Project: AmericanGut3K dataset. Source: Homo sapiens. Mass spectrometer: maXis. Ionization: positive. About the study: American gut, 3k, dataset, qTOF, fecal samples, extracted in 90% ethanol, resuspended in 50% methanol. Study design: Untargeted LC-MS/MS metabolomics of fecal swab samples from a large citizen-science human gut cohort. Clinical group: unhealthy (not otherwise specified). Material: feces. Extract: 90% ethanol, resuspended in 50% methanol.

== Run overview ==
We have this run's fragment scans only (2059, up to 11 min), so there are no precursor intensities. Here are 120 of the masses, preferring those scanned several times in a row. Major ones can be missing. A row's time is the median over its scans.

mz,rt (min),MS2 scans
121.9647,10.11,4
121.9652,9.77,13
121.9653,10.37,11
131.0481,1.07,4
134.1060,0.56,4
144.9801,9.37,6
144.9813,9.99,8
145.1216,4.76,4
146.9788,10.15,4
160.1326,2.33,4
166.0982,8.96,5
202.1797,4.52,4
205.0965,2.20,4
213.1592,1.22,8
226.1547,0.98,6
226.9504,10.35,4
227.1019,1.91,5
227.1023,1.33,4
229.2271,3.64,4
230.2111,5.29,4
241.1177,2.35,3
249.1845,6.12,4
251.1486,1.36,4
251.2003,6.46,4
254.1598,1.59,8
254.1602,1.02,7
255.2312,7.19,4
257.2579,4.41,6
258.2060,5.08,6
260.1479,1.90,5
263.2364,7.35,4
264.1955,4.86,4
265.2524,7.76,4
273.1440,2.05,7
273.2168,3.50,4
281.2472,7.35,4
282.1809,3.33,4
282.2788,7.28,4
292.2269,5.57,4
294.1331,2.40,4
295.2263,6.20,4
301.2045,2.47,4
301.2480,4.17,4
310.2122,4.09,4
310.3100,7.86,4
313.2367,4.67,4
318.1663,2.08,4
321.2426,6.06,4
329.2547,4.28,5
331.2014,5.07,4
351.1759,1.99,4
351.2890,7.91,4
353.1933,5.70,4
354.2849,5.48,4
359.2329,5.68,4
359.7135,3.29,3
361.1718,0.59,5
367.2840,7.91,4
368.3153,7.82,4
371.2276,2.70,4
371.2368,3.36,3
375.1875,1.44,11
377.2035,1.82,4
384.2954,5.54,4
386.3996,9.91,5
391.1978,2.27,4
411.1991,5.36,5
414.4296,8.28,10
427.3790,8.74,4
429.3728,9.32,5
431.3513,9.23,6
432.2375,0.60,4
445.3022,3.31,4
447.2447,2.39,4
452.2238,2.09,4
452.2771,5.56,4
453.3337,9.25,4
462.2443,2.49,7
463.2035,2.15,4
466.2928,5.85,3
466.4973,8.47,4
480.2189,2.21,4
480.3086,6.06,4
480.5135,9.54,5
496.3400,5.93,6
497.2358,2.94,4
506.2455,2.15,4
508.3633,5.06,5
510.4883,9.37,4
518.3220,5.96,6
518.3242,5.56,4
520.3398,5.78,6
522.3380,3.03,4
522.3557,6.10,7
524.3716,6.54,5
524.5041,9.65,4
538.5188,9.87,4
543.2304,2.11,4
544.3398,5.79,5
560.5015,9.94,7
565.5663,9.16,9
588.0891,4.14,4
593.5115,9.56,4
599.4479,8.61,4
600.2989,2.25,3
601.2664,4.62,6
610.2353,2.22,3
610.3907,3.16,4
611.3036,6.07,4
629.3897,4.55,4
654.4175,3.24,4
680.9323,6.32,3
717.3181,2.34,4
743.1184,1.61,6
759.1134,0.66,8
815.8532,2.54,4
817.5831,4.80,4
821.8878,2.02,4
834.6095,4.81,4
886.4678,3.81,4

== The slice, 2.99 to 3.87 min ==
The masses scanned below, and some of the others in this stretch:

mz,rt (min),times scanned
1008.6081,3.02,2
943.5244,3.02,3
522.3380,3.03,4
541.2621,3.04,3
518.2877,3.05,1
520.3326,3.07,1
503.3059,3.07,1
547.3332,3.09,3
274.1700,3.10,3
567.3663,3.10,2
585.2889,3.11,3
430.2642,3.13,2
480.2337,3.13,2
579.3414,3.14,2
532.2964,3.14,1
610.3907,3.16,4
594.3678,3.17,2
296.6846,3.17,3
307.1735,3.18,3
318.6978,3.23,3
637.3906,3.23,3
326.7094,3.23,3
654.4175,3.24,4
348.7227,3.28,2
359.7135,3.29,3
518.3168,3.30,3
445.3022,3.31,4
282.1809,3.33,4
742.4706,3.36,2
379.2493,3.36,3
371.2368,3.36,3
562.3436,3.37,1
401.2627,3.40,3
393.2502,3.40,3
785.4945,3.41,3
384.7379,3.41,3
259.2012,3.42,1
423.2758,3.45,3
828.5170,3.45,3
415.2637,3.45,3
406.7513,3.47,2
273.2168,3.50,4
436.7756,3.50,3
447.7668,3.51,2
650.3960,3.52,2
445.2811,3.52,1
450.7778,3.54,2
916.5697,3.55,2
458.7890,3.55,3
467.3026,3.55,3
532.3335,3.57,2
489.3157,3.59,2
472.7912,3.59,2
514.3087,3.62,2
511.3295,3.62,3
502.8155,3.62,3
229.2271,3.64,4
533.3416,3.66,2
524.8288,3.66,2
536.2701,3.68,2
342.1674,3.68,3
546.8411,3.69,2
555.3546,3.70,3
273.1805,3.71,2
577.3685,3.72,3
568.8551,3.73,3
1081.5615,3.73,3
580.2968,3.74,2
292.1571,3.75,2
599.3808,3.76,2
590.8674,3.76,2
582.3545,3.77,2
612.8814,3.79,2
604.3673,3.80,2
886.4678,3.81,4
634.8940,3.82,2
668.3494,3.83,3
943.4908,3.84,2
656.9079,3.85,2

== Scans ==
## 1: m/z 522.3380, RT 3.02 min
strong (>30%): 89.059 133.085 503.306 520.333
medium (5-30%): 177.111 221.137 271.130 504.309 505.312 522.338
Ion formula probably C22H50NO12+. What was isolated is the M+2 isotope of that ion.

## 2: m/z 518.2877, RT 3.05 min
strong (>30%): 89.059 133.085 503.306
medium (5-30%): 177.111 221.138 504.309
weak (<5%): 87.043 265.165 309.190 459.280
Low-mass fragments fit 133.085 C6H13O3+, 89.059 C4H9O2+.

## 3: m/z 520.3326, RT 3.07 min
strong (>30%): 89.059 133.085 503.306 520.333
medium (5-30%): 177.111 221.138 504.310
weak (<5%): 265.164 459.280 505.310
The ion is C22H50NO12+.

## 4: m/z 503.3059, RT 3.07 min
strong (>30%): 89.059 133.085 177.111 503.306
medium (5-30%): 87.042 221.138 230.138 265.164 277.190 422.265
Assigned ions: 177.111 C8H17O4+, 133.085 C6H13O3+, 89.059 C4H9O2+. [M+H]+, C22H46O12, OCCOCCOCCOCCOCCOCCOCCOCCOCCOCCOCCO, undecaethylene glycol [level 2]. Belongs to Organooxygen compounds.

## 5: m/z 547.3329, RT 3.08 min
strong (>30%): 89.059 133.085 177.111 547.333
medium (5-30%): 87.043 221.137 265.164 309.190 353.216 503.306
Fragment formulas: 221.137 C10H21O5+, 177.111 C8H17O4+, 133.085 C6H13O3+, 89.059 C4H9O2+. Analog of decaethylene glycol (OCCOCCOCCOCCOCCOCCOCCOCCOCCOCCO); mass difference +88.0524, +C4H8O2. That gives C24H50O13 ([M+H]+).

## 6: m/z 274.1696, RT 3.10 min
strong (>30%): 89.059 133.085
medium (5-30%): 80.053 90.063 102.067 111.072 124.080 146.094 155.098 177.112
Unknown.

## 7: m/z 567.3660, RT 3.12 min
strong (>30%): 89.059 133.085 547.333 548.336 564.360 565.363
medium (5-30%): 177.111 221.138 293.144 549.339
Low-mass fragments fit 133.085 C6H13O3+, 89.059 C4H9O2+.

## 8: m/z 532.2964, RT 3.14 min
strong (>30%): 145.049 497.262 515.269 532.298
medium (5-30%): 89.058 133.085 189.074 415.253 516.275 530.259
Mass differences fit NH3 to 515.269.

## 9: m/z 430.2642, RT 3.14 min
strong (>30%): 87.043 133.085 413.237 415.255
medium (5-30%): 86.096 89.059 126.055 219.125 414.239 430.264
Ion formula probably C18H40NO10+. This ion alone may not settle the call.

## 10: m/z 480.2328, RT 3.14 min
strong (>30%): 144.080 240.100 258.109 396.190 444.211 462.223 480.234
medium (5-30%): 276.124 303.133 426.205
Likely formula C23H33N3O8 ([M+H]+, ion C23H34N3O8+). Likely class: Carboxylic acids and derivatives.

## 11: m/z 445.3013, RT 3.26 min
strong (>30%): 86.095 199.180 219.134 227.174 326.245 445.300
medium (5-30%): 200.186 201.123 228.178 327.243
The ion is C21H41N4O6+. This scan alone may not settle the call.

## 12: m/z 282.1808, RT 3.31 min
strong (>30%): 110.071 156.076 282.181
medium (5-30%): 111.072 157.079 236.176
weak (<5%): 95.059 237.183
Diagnostic: 110.071 histidine immonium. C14H23N3O3, [M+H]+, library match (level 2). SMILES CCCCCCCC(=O)NC(Cc1c[nH]cn1)C(=O)O Ambiguous: His-C8:0 (CCCCCCCC(=O)NC(Cc1ncc[nH]1)C(=O)O) fits too.

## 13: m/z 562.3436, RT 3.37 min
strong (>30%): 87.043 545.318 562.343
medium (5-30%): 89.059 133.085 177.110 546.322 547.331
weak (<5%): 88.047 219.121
Fragment formulas: 133.085 C6H13O3+, 89.059 C4H9O2+, 87.043 C4H7O2+. Likely formula C24H48O13 ([M+NH4]+, ion C24H52NO13+). Likely class: Organooxygen compounds.
Candidates for C24H48O13 [M+NH4]+, with the chance of each: CC(=O)OCCOCCOCCOCCOCCOCCOCCOCCOCCOCCOCCO (in silico): 0.21 | not listed: 0.79

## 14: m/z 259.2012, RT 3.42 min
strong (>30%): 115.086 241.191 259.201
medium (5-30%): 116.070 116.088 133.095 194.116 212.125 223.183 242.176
Mass differences fit H2O to 241.191. Fragment formulas: 241.191 C13H25N2O2+, 116.070 C5H10NO2+, 115.086 C5H11N2O+. [M+H]+ of C13H26N2O3; a weak lead is 5-amino-2-(octanoylamino)pentanoic acid, CCCCCCCC(=O)NC(CCCN)C(=O)O or something close to it.
Candidates for C13H26N2O3 [M+H]+, with the chance of each: 5-amino-2-(octanoylamino)pentanoic acid, CCCCCCCC(=O)NC(CCCN)C(=O)O: 0.24 | not listed: 0.76

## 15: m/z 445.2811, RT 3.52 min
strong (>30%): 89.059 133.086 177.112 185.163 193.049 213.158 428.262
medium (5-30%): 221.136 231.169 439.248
Low-mass fragments fit 133.086 C6H13O3+, 89.059 C4H9O2+.

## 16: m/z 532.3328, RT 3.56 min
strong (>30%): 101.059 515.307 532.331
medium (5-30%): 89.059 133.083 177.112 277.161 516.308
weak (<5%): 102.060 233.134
Ion formula probably C23H50NO12+. This scan alone may not settle the call.

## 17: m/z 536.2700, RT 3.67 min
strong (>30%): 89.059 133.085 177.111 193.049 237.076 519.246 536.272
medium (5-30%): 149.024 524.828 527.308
Fragments: 193.049 C10H9O4+, 133.085 C6H13O3+, 89.059 C4H9O2+. Likely formula C24H38O12 ([M+NH4]+, ion C24H42NO12+).
Candidates for C24H38O12 [M+NH4]+, with the chance of each: O=C(O)c1ccccc1C(=O)OCCOCCOCCOCCOCCOCCOCCOCCO (in silico): 0.19 | O=C(OCCOCCOCCOCCO)c1ccccc1C(=O)OCCOCCOCCOCCO: 0.05 | not listed: 0.76

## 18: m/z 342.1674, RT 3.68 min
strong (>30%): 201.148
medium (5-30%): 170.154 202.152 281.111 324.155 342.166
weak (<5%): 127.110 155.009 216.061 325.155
Mass differences fit H2O to 324.155, C2H8NO4P to 201.148. Tentatively the lipid LPE 8:0 (C13H28NO7P, [M+H]+). This scan alone may not settle the call.

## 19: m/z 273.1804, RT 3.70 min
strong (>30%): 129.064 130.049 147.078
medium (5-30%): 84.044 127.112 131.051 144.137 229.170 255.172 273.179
Mass differences fit C5H7NO3 to 144.137. Likely N-octanoylglutamine, CCCCCCCC(=O)NC(CCC(N)=O)C(=O)O or a close isomer (C13H24N2O4, [M+H]+). Likely class: Carboxylic acids and derivatives. This scan alone may not settle the call.
Candidates for C13H24N2O4 [M+H]+, with the chance of each: N-octanoylglutamine, CCCCCCCC(=O)NC(CCC(N)=O)C(=O)O: 0.33 | CC(CC(=O)NC(CCC(N)=O)C(=O)O)C(C)(C)C: 0.04 | not listed: 0.63

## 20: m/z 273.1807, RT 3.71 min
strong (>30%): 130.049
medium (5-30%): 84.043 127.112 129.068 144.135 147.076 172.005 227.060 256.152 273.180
Assigned ions: 147.076 C5H11N2O3+, 130.049 C5H8NO3+. Likely N-octanoylglutamine, CCCCCCCC(=O)NC(CCC(N)=O)C(=O)O or a close isomer (C13H24N2O4, [M+H]+).
Candidates for C13H24N2O4 [M+H]+, with the chance of each: N-octanoylglutamine, CCCCCCCC(=O)NC(CCC(N)=O)C(=O)O: 0.37 | CC(CC(=O)NC(CCC(N)=O)C(=O)O)C(C)(C)C: 0.04 | CCC(C)CCCC(=O)NC(CCC(N)=O)C(=O)O (in silico): 0.03 | not listed: 0.56

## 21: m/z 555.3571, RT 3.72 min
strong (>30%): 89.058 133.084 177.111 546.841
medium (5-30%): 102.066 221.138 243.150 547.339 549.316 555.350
Not annotated.

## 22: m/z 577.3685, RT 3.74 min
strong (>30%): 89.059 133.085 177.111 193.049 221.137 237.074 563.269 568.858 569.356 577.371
Low-mass fragments fit 133.085 C6H13O3+, 89.059 C4H9O2+.

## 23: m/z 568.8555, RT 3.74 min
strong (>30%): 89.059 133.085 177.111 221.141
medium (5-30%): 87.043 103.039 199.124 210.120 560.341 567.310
Low-mass fragments fit 133.085 C6H13O3+, 89.059 C4H9O2+, 87.043 C4H7O2+.

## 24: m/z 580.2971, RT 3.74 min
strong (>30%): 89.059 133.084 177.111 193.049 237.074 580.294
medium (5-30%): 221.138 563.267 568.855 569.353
Mass differences fit NH3 to 563.267. Fragments: 563.267 C26H43O13+, 237.074 C12H13O5+, 193.049 C10H9O4+, 177.111 C8H17O4+, 133.084 C6H13O3+, 89.059 C4H9O2+. Ion formula probably C26H46NO13+.
Candidates for C26H42O13 [M+NH4]+, with the chance of each: O=C(O)c1ccccc1C(=O)OCCOCCOCCOCCOCCOCCOCCOCCOCCO (in silico): 0.17 | not listed: 0.83

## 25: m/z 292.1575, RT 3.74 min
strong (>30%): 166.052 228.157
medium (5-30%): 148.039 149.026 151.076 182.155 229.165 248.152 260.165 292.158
Fragment formulas: 228.157 C12H22NO3+, 166.052 C5H12NO3S+, 149.026 C5H9O3S+. Ion formula probably C13H26NO4S+. Likely class: Carboxylic acids and derivatives.
Candidates for C13H25NO4S [M+H]+, with the chance of each: CCCCCCCC(=O)NC(CCS(C)=O)C(=O)O (in silico): 0.12 | not listed: 0.88

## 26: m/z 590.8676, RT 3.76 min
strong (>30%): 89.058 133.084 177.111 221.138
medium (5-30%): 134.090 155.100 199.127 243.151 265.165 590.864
No confident match or formula.

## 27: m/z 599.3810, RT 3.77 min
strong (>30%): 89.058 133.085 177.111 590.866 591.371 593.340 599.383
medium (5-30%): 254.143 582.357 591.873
Low-mass fragments fit 133.085 C6H13O3+.

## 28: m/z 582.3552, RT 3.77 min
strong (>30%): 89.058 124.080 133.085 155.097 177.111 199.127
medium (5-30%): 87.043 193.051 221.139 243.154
Low-mass fragments fit 133.085 C6H13O3+, 87.043 C4H7O2+.

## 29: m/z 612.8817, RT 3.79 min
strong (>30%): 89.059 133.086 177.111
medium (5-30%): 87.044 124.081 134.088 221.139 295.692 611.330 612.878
Low-mass fragments fit 133.086 C6H13O3+, 89.059 C4H9O2+, 87.044 C4H7O2+.

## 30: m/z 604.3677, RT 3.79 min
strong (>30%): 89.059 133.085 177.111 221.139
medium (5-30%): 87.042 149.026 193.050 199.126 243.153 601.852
Ion formula probably C30H54NO11+. This scan alone may not settle the call.

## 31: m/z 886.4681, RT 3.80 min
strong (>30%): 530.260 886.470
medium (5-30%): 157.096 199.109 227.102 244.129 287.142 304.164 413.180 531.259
Low-mass fragments fit 157.096 C7H13N2O2+.

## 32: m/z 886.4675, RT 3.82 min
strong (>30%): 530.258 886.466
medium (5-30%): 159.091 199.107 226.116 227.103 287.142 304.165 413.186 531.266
Low-mass fragments fit 159.091 C10H11N2+.

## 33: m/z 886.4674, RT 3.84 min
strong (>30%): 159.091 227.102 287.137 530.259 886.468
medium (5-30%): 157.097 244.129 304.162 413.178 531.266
Low-mass fragments fit 159.091 C10H11N2+.

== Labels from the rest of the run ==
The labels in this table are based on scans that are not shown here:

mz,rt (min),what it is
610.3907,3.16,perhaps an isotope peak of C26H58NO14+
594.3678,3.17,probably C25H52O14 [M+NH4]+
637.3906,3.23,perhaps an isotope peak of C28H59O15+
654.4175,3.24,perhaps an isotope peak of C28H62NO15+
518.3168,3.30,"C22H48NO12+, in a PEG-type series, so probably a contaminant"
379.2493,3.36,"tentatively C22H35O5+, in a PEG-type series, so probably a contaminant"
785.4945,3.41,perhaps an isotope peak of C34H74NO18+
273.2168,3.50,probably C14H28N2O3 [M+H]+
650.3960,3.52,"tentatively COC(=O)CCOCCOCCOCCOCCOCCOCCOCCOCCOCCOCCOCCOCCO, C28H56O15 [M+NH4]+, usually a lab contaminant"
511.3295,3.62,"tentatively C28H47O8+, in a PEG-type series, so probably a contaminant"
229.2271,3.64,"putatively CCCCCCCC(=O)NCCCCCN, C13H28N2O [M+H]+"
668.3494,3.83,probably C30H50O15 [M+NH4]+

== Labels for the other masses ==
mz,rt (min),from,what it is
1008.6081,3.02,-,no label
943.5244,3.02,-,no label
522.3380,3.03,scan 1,perhaps an isotope peak of C22H50NO12+
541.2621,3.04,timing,"probably [M+K]+ of the molecule that gives 503.3059 (putatively undecaethylene glycol), usually a lab contaminant"
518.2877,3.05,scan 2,no label
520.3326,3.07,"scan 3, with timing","probably [M+NH4]+ of the molecule that gives 503.3059 (putatively undecaethylene glycol), usually a lab contaminant"
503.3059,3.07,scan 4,"putatively undecaethylene glycol, C22H46O12 [M+H]+, usually a lab contaminant"
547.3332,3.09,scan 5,probably C24H50O13 [M+H]+
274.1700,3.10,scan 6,no label
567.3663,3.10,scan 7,no label
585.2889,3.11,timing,probably [M+K]+ of the molecule that gives 547.3332 (C24H50O13)
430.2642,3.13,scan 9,"tentatively C18H40NO10+, in a PEG-type series, so probably a contaminant"
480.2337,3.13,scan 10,probably C23H33N3O8 [M+H]+
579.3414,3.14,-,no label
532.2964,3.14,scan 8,no label
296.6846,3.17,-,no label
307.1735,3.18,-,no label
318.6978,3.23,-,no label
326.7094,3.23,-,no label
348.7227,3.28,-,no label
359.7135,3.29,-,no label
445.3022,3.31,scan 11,probably C21H41N4O6+
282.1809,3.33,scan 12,"putatively CCCCCCCC(=O)NC(Cc1c[nH]cn1)C(=O)O or an isomer, C14H23N3O3 [M+H]+"
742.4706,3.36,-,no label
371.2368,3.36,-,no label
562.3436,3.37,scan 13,"probably C24H48O13 [M+NH4]+, in a PEG-type series, so probably a contaminant"
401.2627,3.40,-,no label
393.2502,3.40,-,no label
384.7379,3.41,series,"likely an ethoxylated polymer, in a series with steps of C2H4O"
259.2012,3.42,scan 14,"tentatively 5-amino-2-(octanoylamino)pentanoic acid or an isomer, C13H26N2O3 [M+H]+"
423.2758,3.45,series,"likely an ethoxylated polymer, in a series with steps of C2H4O"
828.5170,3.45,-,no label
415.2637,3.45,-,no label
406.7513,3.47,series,"likely an ethoxylated polymer, in a series with steps of C2H4O"
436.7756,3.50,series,"likely an ethoxylated polymer, in a series with steps of C2H4O"
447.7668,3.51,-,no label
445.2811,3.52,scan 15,no label
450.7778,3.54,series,"likely an ethoxylated polymer, in a series with steps of C2H4O"
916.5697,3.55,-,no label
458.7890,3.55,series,"likely an ethoxylated polymer, in a series with steps of C2H4O"
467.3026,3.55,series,"likely an ethoxylated polymer, in a series with steps of C2H4O"
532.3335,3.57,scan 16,tentatively C23H50NO12+
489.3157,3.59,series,"likely an ethoxylated polymer, in a series with steps of C2H4O"
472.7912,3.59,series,"likely an ethoxylated polymer, in a series with steps of C2H4O"
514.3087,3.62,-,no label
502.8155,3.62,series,"likely an ethoxylated polymer, in a series with steps of C2H4O"
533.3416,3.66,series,"likely an ethoxylated polymer, in a series with steps of C2H4O"
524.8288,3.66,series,"likely an ethoxylated polymer, in a series with steps of C2H4O"
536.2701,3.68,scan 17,probably C24H38O12 [M+NH4]+
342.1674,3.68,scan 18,"tentatively LPE 8:0, C13H28NO7P [M+H]+, often an added standard"
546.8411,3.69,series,"likely an ethoxylated polymer, in a series with steps of C2H4O"
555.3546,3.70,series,"likely an ethoxylated polymer, in a series with steps of C2H4O"
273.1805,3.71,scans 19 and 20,"likely N-octanoylglutamine or an isomer, C13H24N2O4 [M+H]+"
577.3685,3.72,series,"likely an ethoxylated polymer, in a series with steps of C2H4O"
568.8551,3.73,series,"likely an ethoxylated polymer, in a series with steps of C2H4O"
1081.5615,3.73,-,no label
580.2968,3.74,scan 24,tentatively C26H46NO13+
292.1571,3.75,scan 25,tentatively C13H26NO4S+
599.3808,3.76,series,"likely an ethoxylated polymer, in a series with steps of C2H4O"
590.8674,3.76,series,"likely an ethoxylated polymer, in a series with steps of C2H4O"
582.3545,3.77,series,"likely an ethoxylated polymer, in a series with steps of C2H4O"
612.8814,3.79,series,"likely an ethoxylated polymer, in a series with steps of C2H4O"
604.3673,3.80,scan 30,"tentatively C30H54NO11+, in a PEG-type series, so probably a contaminant"
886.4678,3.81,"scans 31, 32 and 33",no label
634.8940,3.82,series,"likely an ethoxylated polymer, in a series with steps of C2H4O"
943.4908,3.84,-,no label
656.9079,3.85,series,"likely an ethoxylated polymer, in a series with steps of C2H4O"

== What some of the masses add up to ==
- At 3.07 min, 3 masses probably come from one molecule, putatively undecaethylene glycol (C22H46O12), usually a lab contaminant: 503.3059 [M+H]+, 520.3326 [M+NH4]+ and 541.2621 [M+K]+.
- At 3.09 min, 2 masses probably come from one molecule, C24H50O13: 547.3332 [M+H]+ and 585.2889 [M+K]+.